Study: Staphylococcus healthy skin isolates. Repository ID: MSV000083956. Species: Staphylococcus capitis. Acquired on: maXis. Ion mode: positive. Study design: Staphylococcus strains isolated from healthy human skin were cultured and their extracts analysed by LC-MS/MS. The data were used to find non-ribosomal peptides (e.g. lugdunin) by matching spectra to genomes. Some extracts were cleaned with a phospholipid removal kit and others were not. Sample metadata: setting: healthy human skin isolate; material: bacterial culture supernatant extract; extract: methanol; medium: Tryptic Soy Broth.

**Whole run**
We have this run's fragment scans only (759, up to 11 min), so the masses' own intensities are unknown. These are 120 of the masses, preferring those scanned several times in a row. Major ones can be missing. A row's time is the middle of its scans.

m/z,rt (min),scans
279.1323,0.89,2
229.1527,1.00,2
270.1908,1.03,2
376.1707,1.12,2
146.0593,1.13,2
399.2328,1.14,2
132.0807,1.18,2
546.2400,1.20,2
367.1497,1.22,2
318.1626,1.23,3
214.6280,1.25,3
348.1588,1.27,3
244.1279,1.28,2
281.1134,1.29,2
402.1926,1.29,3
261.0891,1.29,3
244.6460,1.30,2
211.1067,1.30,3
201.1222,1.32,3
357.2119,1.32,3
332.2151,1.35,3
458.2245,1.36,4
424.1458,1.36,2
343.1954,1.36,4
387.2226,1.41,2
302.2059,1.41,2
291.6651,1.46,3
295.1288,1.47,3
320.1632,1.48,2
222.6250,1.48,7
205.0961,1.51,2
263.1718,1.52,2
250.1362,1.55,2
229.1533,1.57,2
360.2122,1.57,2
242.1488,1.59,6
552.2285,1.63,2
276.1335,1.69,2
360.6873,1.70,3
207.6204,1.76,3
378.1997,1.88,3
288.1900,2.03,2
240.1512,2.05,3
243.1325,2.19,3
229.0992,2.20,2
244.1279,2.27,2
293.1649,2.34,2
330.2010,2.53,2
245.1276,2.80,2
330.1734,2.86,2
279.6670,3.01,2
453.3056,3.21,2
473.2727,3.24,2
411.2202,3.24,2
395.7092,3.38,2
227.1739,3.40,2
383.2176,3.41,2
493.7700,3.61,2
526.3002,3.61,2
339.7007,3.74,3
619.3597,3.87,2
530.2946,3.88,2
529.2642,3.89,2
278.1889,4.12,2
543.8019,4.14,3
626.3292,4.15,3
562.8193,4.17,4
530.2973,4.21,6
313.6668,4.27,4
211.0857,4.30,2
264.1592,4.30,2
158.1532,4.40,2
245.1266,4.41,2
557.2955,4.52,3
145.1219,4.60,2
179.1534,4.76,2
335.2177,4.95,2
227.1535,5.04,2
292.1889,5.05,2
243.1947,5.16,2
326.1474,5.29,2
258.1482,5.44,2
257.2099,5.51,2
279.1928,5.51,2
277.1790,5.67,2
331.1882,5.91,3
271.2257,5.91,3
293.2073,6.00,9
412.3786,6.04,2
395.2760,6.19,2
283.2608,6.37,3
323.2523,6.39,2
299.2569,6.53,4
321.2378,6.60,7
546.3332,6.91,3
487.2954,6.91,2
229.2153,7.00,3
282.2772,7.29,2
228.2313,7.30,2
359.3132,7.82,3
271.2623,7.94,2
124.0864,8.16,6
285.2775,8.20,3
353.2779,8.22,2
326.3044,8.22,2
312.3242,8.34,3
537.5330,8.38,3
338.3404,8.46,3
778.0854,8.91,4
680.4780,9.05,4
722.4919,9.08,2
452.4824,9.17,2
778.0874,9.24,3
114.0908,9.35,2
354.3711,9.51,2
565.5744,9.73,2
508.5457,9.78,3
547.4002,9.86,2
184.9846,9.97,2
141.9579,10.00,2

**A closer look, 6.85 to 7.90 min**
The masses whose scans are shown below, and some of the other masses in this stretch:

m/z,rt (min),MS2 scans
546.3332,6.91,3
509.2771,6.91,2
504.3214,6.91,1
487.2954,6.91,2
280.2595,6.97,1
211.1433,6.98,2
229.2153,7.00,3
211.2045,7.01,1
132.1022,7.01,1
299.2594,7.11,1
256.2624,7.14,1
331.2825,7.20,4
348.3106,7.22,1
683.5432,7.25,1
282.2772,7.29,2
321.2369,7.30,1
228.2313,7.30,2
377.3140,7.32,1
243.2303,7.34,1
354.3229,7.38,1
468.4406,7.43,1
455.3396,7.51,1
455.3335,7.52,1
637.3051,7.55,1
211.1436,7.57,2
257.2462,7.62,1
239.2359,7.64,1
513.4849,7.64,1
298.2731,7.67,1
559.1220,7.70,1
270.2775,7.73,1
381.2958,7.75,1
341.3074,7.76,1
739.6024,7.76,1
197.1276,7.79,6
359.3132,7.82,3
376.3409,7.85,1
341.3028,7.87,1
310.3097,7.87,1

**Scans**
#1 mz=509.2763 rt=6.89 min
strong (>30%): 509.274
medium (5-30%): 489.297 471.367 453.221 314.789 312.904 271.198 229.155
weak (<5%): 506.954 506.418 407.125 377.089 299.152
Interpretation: Tentative composition C29H43NaO4P+. This ion alone may not settle the call.

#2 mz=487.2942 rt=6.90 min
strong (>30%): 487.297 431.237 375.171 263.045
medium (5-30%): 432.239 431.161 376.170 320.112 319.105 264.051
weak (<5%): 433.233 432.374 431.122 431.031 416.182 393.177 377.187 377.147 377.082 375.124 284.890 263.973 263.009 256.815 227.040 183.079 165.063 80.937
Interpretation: [M+H]+ of C29H43O4P; best candidate, uncertain: CC(C)(C)c1cc2c(c(C(C)(C)C)c1)OP(=O)(O)Oc1c(cc(C(C)(C)C)cc1C(C)(C)C)C2. Estimated probability 0.55. Likely class: Organic phosphoric acids and derivatives.
Ranked candidates for C29H43O4P [M+H]+: 55% CC(C)(C)c1cc2c(c(C(C)(C)C)c1)OP(=O)(O)Oc1c(cc(C(C)(C)C)cc1C(C)(C)C)C2 | 3% COP1(=O)Oc2c(cc(C(C)(C)C)cc2C(C)(C)C)-c2cc(C(C)(C)C)cc(C(C)(C)C)c2O1 | 3% CC(C)(C)c1cc(C(C)(C)C)c2cc1Cc1cc(c(C(C)(C)C)cc1C(C)(C)C)OP(=O)(O)O2 | 39% other
Assigned peaks: 263.045: C13H12O4P+ | 319.105: C17H20O4P+ | 375.171: C21H28O4P+ | 431.237: C25H36O4P+ (loss of C4H8) | 487.297: C29H44O4P+ (precursor)

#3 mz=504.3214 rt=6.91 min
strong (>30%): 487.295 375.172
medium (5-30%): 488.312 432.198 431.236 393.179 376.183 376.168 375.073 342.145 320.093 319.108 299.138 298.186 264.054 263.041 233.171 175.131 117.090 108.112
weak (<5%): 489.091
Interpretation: Appears at about the same time as scan 2, and together they fit one molecule, C29H43O4P, as [M+H]+ there and [M+NH4]+ here. From this scan alone: Tentative composition C31H42N3O3+. Estimated probability 0.76.
Assigned peaks: 117.090: C6H13O2+ | 175.131: C9H19O3+ | 299.138: C17H19N2O3+ | 319.108: C19H15N2O3+ | 375.172: C23H23N2O3+ | 376.168: C22H22N3O3+ | 431.236: C27H31N2O3+ (loss of C4H11N) | 487.295: C31H39N2O3+ (loss of NH3)

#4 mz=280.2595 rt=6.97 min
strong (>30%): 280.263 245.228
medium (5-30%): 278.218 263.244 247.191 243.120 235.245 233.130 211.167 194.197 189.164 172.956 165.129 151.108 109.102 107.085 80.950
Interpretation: Tentative composition C18H34NO+. This scan alone may not settle the call.

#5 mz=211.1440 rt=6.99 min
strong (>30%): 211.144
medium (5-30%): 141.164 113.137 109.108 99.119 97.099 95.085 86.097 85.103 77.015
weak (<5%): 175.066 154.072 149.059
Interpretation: Tentative composition C11H19N2O2+. This scan alone may not settle the call.

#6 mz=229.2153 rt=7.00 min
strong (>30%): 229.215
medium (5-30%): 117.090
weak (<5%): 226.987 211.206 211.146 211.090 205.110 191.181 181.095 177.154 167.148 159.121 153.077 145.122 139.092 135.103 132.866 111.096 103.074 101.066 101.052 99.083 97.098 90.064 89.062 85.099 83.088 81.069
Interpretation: The ion is C14H29O2+.

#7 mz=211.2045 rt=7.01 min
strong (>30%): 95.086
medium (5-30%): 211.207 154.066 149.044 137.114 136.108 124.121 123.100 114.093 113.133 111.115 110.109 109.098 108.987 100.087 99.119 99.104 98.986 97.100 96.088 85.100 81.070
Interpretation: Tentative composition C14H27O+. Estimated probability 0.63.
Assigned peaks: 81.070: C6H9+ | 85.100: C6H13+ | 95.086: C7H11+ | 97.100: C7H13+ | 111.115: C8H15+ | 113.133: C8H17+ (loss of C6H10O) | 211.207: C14H27O+ (precursor)

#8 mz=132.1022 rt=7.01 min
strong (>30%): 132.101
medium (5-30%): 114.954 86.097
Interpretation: The ion is C6H14NO2+. This scan alone may not settle the call.

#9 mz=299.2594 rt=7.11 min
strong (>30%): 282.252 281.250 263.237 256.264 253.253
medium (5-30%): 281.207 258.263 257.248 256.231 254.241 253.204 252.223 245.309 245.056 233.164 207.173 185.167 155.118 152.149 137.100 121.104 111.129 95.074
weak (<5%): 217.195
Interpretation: Tentative composition C18H35O3+. Much of the strong signal is not assigned to this ion.

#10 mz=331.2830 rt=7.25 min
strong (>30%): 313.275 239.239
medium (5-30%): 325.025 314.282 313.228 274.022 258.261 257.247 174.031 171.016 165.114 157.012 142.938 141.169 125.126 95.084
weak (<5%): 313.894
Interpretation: A weak lead: MG 16:0, C19H38O4, [M+H]+. Estimated probability 0.60.
Assigned peaks: 95.084: C7H11+ | 165.114: C7H17O4+ | 239.239: C16H31O+ (loss of C3H8O3) | 257.247: C16H33O2+ (loss of C3H6O2) | 313.275: C19H37O3+ (loss of H2O)

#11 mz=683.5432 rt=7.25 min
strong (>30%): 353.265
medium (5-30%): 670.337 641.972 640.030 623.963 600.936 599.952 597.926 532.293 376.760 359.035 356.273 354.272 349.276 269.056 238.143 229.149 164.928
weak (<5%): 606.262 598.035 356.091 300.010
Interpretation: Comes out with scan 10, and the two masses fit one molecule, C19H38O4, as [M+H]+ there and [2M+Na]+ here. That would make the ion C38H76NaO8+.
Assigned peaks: 349.276: C22H37O3+

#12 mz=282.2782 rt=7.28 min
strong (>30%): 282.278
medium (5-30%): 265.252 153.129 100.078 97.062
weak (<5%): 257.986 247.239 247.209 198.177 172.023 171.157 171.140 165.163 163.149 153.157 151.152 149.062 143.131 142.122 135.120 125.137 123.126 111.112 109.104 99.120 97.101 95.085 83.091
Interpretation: The ion is C18H36NO+.

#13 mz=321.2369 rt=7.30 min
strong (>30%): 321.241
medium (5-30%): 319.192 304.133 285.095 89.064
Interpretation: The ion is C18H34NaO3+. This ion alone may not settle the call.

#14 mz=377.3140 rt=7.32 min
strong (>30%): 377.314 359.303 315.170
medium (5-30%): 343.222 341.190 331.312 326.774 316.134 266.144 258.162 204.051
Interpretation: Tentative composition C23H41N2O2+.

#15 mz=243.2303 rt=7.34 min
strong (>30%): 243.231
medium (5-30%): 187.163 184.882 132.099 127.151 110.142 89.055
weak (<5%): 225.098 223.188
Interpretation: Tentative composition C15H31O2+. This scan alone may not settle the call.

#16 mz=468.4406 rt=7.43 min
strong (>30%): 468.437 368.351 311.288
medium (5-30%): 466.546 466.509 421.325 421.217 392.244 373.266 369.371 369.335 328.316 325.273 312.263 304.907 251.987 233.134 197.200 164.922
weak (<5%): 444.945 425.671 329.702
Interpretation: Tentative composition C29H58NO3+.

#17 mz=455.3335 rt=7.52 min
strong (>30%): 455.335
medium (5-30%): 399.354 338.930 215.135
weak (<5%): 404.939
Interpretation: Tentative composition C24H48NaO6+. This ion alone may not settle the call.

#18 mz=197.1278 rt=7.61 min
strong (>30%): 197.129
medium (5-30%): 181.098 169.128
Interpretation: Tentative composition C10H17N2O2+. This scan alone may not settle the call.

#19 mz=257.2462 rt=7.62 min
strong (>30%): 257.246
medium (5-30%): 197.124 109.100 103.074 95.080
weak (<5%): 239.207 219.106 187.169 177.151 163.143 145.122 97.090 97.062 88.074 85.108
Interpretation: C16H33O2+; most likely C16H32O2 as [M+H]+. No structure assigned.

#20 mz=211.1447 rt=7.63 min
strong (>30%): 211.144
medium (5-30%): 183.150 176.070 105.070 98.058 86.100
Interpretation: C11H19N2O2+; most likely C11H18N2O2 as [M+H]+. No structure assigned.

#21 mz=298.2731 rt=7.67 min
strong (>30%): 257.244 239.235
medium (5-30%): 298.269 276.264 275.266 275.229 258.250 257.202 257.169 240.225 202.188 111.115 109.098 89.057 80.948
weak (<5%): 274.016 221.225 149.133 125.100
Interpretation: The ion is C18H36NO2+. This scan alone may not settle the call. Estimated probability 0.91.
Assigned peaks: 149.133: C11H17+ | 239.235: C16H31O+ (loss of C2H5NO) | 257.244: C16H33O2+ (loss of C2H3N)

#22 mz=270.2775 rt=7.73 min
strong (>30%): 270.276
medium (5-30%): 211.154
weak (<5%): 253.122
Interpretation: Tentative composition C17H36NO+. This scan alone may not settle the call.

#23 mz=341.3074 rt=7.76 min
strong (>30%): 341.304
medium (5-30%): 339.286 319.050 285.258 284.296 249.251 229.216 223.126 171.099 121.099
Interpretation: Tentative composition C21H41O3+. This scan alone may not settle the call.

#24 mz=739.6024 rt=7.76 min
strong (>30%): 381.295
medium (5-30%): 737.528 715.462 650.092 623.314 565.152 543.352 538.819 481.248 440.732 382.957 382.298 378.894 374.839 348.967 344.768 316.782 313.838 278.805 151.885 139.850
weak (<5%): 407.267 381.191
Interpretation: Tentative composition C42H84NaO8+. This scan alone may not settle the call. Estimated probability 0.79.
Assigned peaks: 407.267: C20H39O8+

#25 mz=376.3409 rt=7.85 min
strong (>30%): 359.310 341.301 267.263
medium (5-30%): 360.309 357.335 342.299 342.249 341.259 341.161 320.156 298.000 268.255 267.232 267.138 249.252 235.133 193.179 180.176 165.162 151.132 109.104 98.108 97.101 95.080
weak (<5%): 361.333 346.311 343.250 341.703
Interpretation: Tentative composition C21H46NO4+.

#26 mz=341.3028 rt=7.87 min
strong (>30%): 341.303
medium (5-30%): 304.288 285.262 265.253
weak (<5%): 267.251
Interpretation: Tentative composition C21H41O3+. This scan alone may not settle the call.

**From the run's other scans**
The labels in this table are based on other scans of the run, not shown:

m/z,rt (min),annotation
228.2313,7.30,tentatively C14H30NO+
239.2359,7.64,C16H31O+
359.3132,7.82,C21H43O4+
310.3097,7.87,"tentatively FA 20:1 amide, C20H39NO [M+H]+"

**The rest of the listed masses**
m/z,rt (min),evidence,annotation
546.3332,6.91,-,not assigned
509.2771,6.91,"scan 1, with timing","probably [M+Na]+ of the molecule that gives 487.2954 (C29H43O4P), usually a lab contaminant"
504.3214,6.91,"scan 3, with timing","tentatively C31H42N3O3+, though it may just be [M+NH4]+ of the molecule that gives 487.2954 (C29H43O4P), usually a lab contaminant"
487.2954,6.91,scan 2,"tentatively CC(C)(C)c1cc2c(c(C(C)(C)C)c1)OP(=O)(O)Oc1c(cc(C(C)(C)C)cc1C(C)(C)C)C2, C29H43O4P [M+H]+, usually a lab contaminant"
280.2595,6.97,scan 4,tentatively C18H34NO+
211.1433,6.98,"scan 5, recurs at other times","tentatively C11H19N2O2+ (perhaps background, or a peak's tail)"
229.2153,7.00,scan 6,probably C14H29O2+
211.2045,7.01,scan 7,tentatively C14H27O+
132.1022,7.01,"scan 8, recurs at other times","probably C6H14NO2+ (perhaps background, or a peak's tail)"
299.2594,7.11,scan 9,tentatively C18H35O3+ (the spectrum may be mixed)
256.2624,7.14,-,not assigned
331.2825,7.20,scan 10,"tentatively MG 16:0, C19H38O4 [M+H]+"
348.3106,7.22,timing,probably [M+NH4]+ of the molecule that gives 331.2825 (tentatively MG 16:0)
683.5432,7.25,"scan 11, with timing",probably [2M+Na]+ of the molecule that gives 331.2825 (tentatively MG 16:0)
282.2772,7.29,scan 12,probably C18H36NO+
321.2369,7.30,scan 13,probably C18H34NaO3+
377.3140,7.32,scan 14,tentatively C23H41N2O2+
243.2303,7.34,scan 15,tentatively C15H31O2+
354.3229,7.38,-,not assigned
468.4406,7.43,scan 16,tentatively C29H58NO3+
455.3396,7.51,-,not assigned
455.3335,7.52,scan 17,tentatively C24H48NaO6+
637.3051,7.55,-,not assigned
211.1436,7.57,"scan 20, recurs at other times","probably C11H18N2O2 [M+H]+ (perhaps background, or a peak's tail)"
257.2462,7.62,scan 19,probably C16H32O2 [M+H]+
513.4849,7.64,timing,probably [2M+H]+ of the molecule that gives 257.2462 (C16H32O2)
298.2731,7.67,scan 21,probably C18H36NO2+
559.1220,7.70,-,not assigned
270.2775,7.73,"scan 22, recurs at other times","tentatively C17H36NO+ (perhaps background, or a peak's tail)"
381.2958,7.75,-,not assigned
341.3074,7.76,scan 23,tentatively C21H41O3+
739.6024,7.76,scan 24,tentatively C42H84NaO8+
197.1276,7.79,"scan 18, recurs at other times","tentatively C10H17N2O2+ (perhaps background, or a peak's tail)"
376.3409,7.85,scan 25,tentatively C21H46NO4+
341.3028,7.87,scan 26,tentatively C21H41O3+

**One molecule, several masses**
- At 6.91 min, 2 masses probably come from one molecule, tentatively CC(C)(C)c1cc2c(c(C(C)(C)C)c1)OP(=O)(O)Oc1c(cc(C(C)(C)C)cc1C(C)(C)C)C2 (C29H43O4P), usually a lab contaminant: 487.2954 [M+H]+ and 509.2771 [M+Na]+.
- At 7.20 min, 3 masses probably come from one molecule, tentatively MG 16:0 (C19H38O4): 331.2825 [M+H]+, 348.3106 [M+NH4]+ and 683.5432 [2M+Na]+.
- At 7.62 min, 2 masses probably come from one molecule, C16H32O2: 257.2462 [M+H]+ and 513.4849 [2M+H]+.